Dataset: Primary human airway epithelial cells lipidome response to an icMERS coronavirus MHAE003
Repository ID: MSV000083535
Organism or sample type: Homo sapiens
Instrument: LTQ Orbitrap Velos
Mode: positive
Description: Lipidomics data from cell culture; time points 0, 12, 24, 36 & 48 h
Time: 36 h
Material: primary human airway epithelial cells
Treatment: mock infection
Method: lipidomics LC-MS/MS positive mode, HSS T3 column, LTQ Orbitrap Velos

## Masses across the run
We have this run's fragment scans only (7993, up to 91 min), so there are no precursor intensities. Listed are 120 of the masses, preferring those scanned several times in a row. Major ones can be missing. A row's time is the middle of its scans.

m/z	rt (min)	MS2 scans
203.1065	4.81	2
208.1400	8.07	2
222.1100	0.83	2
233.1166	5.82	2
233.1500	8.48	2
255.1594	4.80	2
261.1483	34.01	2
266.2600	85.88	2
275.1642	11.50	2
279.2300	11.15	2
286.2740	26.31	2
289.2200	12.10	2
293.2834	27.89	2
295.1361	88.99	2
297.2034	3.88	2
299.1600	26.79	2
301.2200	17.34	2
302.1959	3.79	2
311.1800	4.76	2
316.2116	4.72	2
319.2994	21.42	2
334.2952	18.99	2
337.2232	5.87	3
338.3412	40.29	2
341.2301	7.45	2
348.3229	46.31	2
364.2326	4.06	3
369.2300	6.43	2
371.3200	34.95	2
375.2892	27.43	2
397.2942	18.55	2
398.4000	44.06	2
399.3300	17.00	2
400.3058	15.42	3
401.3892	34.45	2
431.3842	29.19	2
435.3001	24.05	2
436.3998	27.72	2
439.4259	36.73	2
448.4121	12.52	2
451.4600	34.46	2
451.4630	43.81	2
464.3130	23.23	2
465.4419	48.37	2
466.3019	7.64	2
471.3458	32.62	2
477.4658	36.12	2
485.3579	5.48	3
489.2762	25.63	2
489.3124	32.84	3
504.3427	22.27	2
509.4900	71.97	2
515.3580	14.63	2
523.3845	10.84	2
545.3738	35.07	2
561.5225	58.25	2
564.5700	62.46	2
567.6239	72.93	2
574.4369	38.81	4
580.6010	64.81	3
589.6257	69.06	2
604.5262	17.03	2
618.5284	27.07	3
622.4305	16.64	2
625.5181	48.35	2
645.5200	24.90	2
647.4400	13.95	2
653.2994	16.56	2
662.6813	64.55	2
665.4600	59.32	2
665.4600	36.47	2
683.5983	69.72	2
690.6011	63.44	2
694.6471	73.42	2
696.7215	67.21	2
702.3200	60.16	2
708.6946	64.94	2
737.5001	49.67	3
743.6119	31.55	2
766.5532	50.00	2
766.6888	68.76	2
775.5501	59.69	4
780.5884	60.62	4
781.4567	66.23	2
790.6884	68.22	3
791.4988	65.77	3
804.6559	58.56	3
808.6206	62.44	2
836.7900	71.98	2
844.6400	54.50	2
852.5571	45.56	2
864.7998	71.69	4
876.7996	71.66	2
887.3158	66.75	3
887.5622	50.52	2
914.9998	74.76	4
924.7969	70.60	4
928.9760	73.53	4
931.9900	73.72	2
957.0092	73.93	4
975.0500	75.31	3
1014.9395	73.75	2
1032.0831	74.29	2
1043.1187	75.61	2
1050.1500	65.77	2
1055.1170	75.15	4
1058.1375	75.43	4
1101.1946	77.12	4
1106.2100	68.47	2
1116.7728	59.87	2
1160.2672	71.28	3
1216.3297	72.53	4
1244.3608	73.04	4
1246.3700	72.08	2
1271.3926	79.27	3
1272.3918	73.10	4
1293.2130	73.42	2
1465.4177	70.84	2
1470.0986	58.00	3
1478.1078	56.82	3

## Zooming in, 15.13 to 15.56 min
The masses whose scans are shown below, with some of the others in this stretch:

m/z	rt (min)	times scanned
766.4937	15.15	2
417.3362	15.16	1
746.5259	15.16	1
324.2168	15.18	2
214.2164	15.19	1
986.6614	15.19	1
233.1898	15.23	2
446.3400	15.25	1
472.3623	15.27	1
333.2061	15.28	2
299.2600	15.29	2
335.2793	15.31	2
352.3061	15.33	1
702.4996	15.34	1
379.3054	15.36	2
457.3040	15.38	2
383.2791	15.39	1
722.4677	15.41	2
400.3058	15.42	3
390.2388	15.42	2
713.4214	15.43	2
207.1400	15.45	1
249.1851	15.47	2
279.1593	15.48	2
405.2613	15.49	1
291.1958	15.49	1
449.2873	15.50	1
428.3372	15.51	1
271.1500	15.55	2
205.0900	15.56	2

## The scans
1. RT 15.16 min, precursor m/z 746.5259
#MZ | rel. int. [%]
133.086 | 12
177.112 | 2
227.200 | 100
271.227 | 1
[M+NH4]+ of C36H72O14; a weak lead is CCCCCCCCCCCC(=O)OCCOCCOCCOCCOCCOCCOCCOCCOCCOCCOCCOCCO or something close to it. Confidence 0.51. Likely class: Fatty Acyls.
Peak formulas, by exact mass:
  133.086 C6H13O3+
  227.200 C14H27O2+

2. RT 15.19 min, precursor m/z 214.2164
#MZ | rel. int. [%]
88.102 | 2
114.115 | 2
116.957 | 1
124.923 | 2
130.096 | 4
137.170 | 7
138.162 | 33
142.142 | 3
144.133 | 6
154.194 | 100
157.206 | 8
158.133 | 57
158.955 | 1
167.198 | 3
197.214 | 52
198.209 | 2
Tentative composition C13H28NO+. This scan alone may not settle the call. Some main peaks are unassigned, so the spectrum may be mixed.

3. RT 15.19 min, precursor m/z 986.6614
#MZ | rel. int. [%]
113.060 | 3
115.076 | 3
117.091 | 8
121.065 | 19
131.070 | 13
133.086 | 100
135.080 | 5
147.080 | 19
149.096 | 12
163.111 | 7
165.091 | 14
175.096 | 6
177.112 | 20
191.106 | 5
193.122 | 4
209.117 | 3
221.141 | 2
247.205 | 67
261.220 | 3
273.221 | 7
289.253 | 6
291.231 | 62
[M+NH4]+ of C49H92O18; best candidate, uncertain: CCCCCCCCCc1ccc(OCCOCCOCCOCCOCCOCCOCCOCCOCCOCCOCCOCCOCCOCCOCCOCCOCCO)cc1. Confidence 0.60.
Chance of each structure for C49H92O18 [M+NH4]+:
  CCCCCCCCCc1ccc(OCCOCCOCCOCCOCCOCCOCCOCCOCCOCCOCCOCCOCCOCCOCCOCCOCCO)cc1: 0.60
  other: 0.40
Peak formulas, by exact mass:
  117.091 C6H13O2+
  121.065 C8H9O+
  131.070 C6H11O3+
  133.086 C6H13O3+
  135.080 C9H11O+
  147.080 C10H11O+
  149.096 C10H13O+
  163.111 C11H15O+
  165.091 C10H13O2+
  175.096 C8H15O4+
  177.112 C8H17O4+
  191.106 C12H15O2+
  193.122 C12H17O2+
  247.205 C17H27O+
  273.221 C19H29O+
  289.253 C20H33O+
  291.231 C19H31O2+

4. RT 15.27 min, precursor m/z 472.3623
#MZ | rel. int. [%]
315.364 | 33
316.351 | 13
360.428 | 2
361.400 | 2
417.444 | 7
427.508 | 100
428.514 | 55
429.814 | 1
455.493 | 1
Tentative composition C26H50NO6+. This scan alone may not settle the call. Some main peaks are unassigned, so the spectrum may be mixed.

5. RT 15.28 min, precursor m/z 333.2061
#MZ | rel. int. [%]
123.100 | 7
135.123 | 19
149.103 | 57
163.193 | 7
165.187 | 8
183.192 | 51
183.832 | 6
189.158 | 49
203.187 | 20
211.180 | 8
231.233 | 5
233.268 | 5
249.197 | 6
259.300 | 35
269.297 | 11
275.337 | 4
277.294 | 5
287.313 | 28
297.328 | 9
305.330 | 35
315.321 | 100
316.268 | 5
The ion is C20H29O4+. This scan alone may not settle the call. Some main peaks are unassigned, so the spectrum may be mixed.

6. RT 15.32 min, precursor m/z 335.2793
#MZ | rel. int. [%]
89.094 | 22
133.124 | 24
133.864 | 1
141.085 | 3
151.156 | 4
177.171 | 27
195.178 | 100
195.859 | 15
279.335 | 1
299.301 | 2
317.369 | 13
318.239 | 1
The ion is C18H39O5+. This scan alone may not settle the call. Some main peaks are unassigned, so the spectrum may be mixed.

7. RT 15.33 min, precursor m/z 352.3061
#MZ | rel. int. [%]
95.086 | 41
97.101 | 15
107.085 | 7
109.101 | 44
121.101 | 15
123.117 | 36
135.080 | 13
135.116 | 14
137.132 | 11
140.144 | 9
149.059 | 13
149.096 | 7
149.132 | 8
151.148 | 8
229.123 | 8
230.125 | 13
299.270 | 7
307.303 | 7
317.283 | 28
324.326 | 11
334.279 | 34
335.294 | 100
Tentative composition C18H42NO5+. Another ion of the same compound would help confirm this.

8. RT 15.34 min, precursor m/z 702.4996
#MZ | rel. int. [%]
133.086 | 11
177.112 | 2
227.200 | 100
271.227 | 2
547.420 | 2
Likely CCCCCCCCCCCC(=O)OCCOCCOCCOCCOCCOCCOCCOCCOCCOCCOCCO or a close isomer (C34H68O13, [M+NH4]+). Confidence 0.74. Likely class: Fatty Acyls.
Peak formulas, by exact mass:
  133.086 C6H13O3+
  227.200 C14H27O2+

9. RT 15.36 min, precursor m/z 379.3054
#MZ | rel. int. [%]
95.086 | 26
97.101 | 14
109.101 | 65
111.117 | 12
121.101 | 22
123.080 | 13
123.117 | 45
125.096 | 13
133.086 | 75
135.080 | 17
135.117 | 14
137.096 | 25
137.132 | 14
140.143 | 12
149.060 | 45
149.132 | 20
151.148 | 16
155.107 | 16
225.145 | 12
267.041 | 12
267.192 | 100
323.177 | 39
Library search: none. Candidate ion formulas, none certain: C21H39N4O2+ 0.10. Fragments with one fitting formula: 151.148 C11H19+, 149.132 C11H17+, 140.143 C9H18N+, 137.132 C10H17+, 135.117 C10H15+, 123.117 C9H15+, 121.101 C9H13+, 111.117 C8H15+, 109.101 C8H13+, 97.101 C7H13+, 95.086 C7H11+.

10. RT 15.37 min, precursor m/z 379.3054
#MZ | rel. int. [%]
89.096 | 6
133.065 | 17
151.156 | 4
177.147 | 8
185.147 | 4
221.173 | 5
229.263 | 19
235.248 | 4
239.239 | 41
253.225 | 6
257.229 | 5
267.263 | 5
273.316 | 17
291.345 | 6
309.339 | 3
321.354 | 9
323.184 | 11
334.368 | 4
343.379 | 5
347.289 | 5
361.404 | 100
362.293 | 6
The ion is C20H43O6+. This scan alone may not settle the call. Some main peaks are unassigned, so the spectrum may be mixed.

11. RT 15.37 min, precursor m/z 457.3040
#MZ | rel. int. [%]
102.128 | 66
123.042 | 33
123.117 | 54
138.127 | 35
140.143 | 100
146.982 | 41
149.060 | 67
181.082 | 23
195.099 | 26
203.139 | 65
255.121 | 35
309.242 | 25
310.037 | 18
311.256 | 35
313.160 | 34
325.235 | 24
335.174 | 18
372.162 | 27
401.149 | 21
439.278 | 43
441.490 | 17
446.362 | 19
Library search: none. Formula: undetermined. Fragments with one fitting formula: 140.143 C9H18N+, 123.117 C9H15+, 102.128 C6H16N+.

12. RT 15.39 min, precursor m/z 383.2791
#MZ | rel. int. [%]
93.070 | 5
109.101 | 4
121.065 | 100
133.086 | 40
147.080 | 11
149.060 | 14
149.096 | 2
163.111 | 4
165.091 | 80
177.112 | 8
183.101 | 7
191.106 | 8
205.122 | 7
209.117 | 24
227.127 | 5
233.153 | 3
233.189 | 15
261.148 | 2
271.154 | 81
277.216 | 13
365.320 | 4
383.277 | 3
Likely Triton X-45(n=4), CC(C)(C)CC(C)(C)c1ccc(OCCOCCOCCOCCO)cc1 (C22H38O5, [M+H]+). Confidence 0.75. Likely class: Benzene and substituted derivatives.
Chance of each structure for C22H38O5 [M+H]+:
  Triton X-45(n=4), CC(C)(C)CC(C)(C)c1ccc(OCCOCCOCCOCCO)cc1: 0.75
  other: 0.25
Peak formulas, by exact mass:
  93.070 C7H9+
  109.101 C8H13+
  121.065 C8H9O+
  147.080 C10H11O+
  149.060 C9H9O2+
  163.111 C11H15O+
  165.091 C10H13O2+
  183.101 C10H15O3+
  191.106 C12H15O2+
  205.122 C13H17O2+
  209.117 C12H17O3+ (C10H22O2 lost)
  227.127 C12H19O4+ (C10H20O lost)
  233.189 C16H25O+ (*CCOc1ccc(C(C)(C)CC(C)(C)C)cc1)
  271.154 C14H23O5+ (*c1ccc(OCCOCCOCCOCCO)cc1)
  277.216 C18H29O2+ (*CCOCCOc1ccc(C(C)(C)CC(C)(C)C)cc1)
  383.277 C22H39O5+ precursor

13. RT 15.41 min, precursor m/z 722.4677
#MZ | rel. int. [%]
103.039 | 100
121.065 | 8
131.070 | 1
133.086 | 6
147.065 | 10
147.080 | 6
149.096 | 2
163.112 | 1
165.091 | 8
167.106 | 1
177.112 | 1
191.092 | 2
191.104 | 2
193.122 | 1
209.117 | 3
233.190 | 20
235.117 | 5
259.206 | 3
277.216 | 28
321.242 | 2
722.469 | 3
[M+NH4]+ of C36H64O13; best candidate, uncertain: CC(C)(C)CC(C)(C)c1ccc(OCCOCCOCCOCCOCCOCCOCCOCCOCCOCCOCC(=O)O)cc1. Confidence 0.54.
Chance of each structure for C36H64O13 [M+NH4]+:
  CC(C)(C)CC(C)(C)c1ccc(OCCOCCOCCOCCOCCOCCOCCOCCOCCOCCOCC(=O)O)cc1: 0.54
  CCCCCCCCc1ccc(OCCOCCOCCOCCOCCOCCOCCOCCOCCOCCOCC(=O)O)cc1: 0.14
  other: 0.32
Peak formulas, by exact mass:
  103.039 C4H7O3+
  121.065 C8H9O+
  133.086 C6H13O3+
  147.065 C6H11O4+
  147.080 C10H11O+
  165.091 C10H13O2+
  233.190 C16H25O+
  235.117 C10H19O6+
  277.216 C18H29O2+
  722.469 C36H68NO13+ precursor

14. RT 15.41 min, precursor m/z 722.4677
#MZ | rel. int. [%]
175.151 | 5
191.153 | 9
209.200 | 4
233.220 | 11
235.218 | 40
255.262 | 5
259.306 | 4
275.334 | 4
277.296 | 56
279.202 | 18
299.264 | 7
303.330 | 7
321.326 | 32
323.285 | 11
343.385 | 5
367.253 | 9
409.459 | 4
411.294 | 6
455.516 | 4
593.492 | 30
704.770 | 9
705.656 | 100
The ion is C36H68NO13+. This scan alone may not settle the call. Some main peaks are unassigned, so the spectrum may be mixed.

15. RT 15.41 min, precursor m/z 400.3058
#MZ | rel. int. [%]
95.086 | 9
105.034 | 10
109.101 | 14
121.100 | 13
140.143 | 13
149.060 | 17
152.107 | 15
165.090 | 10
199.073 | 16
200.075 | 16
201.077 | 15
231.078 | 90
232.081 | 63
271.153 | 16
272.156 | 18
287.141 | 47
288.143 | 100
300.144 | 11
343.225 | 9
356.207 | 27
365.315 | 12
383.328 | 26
Tentative composition C22H42NO5+. This scan alone may not settle the call. Some main peaks are unassigned, so the spectrum may be mixed.

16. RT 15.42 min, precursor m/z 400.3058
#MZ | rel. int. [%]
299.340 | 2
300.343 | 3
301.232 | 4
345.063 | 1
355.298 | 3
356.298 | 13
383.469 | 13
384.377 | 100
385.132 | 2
The ion is C22H42NO5+. This scan alone may not settle the call. Some main peaks are unassigned, so the spectrum may be mixed.

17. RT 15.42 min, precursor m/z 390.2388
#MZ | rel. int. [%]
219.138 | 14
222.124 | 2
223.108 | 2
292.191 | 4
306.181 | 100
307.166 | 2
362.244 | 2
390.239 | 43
Likely formula C21H31N3O4 ([M+H]+, ion C21H32N3O4+). Confidence 0.76.
Peak formulas, by exact mass:
  219.138 C14H19O2+ (C7H13N3O2 lost)
  306.181 C16H24N3O3+ (C5H8O lost)
  390.239 C21H32N3O4+ precursor

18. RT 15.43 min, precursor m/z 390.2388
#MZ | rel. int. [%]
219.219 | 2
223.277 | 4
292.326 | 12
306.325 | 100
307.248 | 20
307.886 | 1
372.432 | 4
The ion is C21H32N3O4+. This scan alone may not settle the call. Some main peaks are unassigned, so the spectrum may be mixed.

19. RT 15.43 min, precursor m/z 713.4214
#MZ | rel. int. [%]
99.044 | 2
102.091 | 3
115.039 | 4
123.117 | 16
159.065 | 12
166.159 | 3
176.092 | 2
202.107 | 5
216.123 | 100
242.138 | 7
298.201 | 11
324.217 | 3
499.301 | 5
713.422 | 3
Tentative composition C36H61N2O12+. Confidence 0.67.
Peak formulas, by exact mass:
  123.117 C9H15+
  159.065 C7H11O4+
  202.107 C9H16NO4+
  216.123 C10H18NO4+
  242.138 C12H20NO4+
  298.201 C16H28NO4+
  499.301 C25H43N2O8+
  713.422 C36H61N2O12+ precursor

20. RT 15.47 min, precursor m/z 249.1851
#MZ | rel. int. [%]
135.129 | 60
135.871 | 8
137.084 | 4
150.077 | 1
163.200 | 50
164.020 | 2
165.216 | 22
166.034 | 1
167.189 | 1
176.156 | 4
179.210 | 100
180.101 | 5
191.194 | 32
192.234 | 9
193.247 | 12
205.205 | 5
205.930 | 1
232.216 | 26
The ion is C16H25O2+. This scan alone may not settle the call. Some main peaks are unassigned, so the spectrum may be mixed.

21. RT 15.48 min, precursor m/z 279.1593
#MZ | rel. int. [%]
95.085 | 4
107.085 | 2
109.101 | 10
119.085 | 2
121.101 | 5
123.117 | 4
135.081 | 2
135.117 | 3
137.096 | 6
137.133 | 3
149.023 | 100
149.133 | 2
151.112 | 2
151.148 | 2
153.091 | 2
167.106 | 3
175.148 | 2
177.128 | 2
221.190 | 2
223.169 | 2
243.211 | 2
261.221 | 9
Likely formula C16H22O4 ([M+H]+, ion C16H23O4+). Confidence 1.00. Likely class: Benzene and substituted derivatives.
Chance of each structure for C16H22O4 [M+H]+:
  Diisobutyl phthalate, CC(C)COC(=O)c1ccccc1C(=O)OCC(C)C: 0.17
  Dibutyl phthalate, CCCCOC(=O)c1ccccc1C(=O)OCCCC: 0.13
  Octyl hydrogen phthalate, CCCCCCCCOC(=O)c1ccccc1C(=O)O: 0.10
  MEHP, CCCCC(CC)COC(=O)c1ccccc1C(=O)O: 0.09
  other: 0.51
Peak formulas, by exact mass:
  95.085 C7H11+ (C9H12O4 lost)
  109.101 C8H13+ (C8H10O4 lost)
  121.101 C9H13+ (C7H10O4 lost)
  123.117 C9H15+ (C7H8O4 lost)
  137.096 C9H13O+ (C7H10O3 lost)
  149.023 C8H5O3+ (C8H18O lost)

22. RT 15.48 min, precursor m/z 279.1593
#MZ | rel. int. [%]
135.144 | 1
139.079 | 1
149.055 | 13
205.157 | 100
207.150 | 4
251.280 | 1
The ion is C16H23O4+. This scan alone may not settle the call.

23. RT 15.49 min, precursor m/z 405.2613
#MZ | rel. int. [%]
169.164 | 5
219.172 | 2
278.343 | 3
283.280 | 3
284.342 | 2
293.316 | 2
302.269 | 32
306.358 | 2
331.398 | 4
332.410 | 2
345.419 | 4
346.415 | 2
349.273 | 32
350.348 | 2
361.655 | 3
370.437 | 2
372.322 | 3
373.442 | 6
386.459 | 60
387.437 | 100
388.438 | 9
The ion is C22H38NaO5+. Another ion of the same compound would help confirm this.

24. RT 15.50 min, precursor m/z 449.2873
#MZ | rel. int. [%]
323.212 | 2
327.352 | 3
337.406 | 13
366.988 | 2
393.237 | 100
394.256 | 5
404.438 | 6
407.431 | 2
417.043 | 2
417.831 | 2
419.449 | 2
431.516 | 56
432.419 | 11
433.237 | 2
Tentative composition C24H42NaO6+. Another ion of the same compound would help confirm this.

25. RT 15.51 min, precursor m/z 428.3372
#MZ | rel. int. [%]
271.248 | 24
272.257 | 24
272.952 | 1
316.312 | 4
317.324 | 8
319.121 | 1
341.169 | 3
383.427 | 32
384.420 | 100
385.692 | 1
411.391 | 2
The ion is C24H46NO5+. This scan alone may not settle the call. Some main peaks are unassigned, so the spectrum may be mixed.

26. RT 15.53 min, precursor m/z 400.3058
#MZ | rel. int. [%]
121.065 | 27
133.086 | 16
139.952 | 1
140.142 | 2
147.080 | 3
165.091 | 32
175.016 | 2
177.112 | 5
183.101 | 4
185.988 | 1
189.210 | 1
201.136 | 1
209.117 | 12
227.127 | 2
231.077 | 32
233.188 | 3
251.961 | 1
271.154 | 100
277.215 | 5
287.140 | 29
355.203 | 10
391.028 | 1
Likely Triton X-45(n=4), CC(C)(C)CC(C)(C)c1ccc(OCCOCCOCCOCCO)cc1 (C22H38O5, [M+NH4]+). Confidence 0.72.
Chance of each structure for C22H38O5 [M+NH4]+:
  Triton X-45(n=4), CC(C)(C)CC(C)(C)c1ccc(OCCOCCOCCOCCO)cc1: 0.72
  CCCCCC(C)(C)c1ccc(OCCOCCOCCOCCO)cc1: 0.04
  other: 0.24
Peak formulas, by exact mass:
  121.065 C8H9O+
  165.091 C10H13O2+
  183.101 C10H15O3+
  209.117 C12H17O3+
  271.154 C14H23O5+ (*c1ccc(OCCOCCOCCOCCO)cc1)

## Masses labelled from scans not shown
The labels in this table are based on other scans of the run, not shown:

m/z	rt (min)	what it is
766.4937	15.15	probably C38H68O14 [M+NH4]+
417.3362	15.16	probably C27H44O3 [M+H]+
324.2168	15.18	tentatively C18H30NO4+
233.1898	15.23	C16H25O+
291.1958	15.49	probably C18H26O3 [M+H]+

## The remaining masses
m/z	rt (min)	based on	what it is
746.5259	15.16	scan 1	tentatively CCCCCCCCCCCC(=O)OCCOCCOCCOCCOCCOCCOCCOCCOCCOCCOCCOCCO or an isomer, C36H72O14 [M+NH4]+, usually a lab contaminant
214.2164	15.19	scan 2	tentatively C13H28NO+ (the spectrum may be mixed)
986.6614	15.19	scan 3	tentatively CCCCCCCCCc1ccc(OCCOCCOCCOCCOCCOCCOCCOCCOCCOCCOCCOCCOCCOCCOCCOCCOCCO)cc1, C49H92O18 [M+NH4]+, usually a lab contaminant
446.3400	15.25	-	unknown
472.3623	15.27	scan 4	tentatively C26H50NO6+ (the spectrum may be mixed)
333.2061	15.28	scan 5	probably C20H29O4+ (the spectrum may be mixed)
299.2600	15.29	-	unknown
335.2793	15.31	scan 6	probably C18H39O5+ (the spectrum may be mixed)
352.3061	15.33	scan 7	tentatively C18H42NO5+
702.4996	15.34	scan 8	likely CCCCCCCCCCCC(=O)OCCOCCOCCOCCOCCOCCOCCOCCOCCOCCOCCO or an isomer, C34H68O13 [M+NH4]+, usually a lab contaminant
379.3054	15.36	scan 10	probably C20H43O6+ (the spectrum may be mixed)
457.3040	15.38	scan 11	unknown
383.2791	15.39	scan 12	likely Triton X-45(n=4), C22H38O5 [M+H]+, usually a lab contaminant
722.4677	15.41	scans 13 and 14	tentatively CC(C)(C)CC(C)(C)c1ccc(OCCOCCOCCOCCOCCOCCOCCOCCOCCOCCOCC(=O)O)cc1, C36H64O13 [M+NH4]+, usually a lab contaminant
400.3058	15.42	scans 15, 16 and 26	likely Triton X-45(n=4), C22H38O5 [M+NH4]+, usually a lab contaminant
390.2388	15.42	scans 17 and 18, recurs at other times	probably C21H31N3O4 [M+H]+ (perhaps background, or a peak's tail)
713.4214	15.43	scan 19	tentatively C36H61N2O12+
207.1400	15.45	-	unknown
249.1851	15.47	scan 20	probably C16H25O2+ (the spectrum may be mixed)
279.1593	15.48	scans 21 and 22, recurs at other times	probably C16H22O4 [M+H]+ (perhaps background, or a peak's tail)
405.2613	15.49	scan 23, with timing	probably [M+Na]+ of the molecule that gives 400.3058 (likely Triton X-45(n=4)), usually a lab contaminant
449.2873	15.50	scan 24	tentatively C24H42NaO6+
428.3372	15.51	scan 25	probably C24H46NO5+ (the spectrum may be mixed)
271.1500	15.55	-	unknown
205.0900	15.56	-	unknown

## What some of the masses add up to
- At 15.42 min, 2 masses probably come from one molecule, likely Triton X-45(n=4) (C22H38O5), usually a lab contaminant: 400.3058 [M+NH4]+ and 405.2613 [M+Na]+.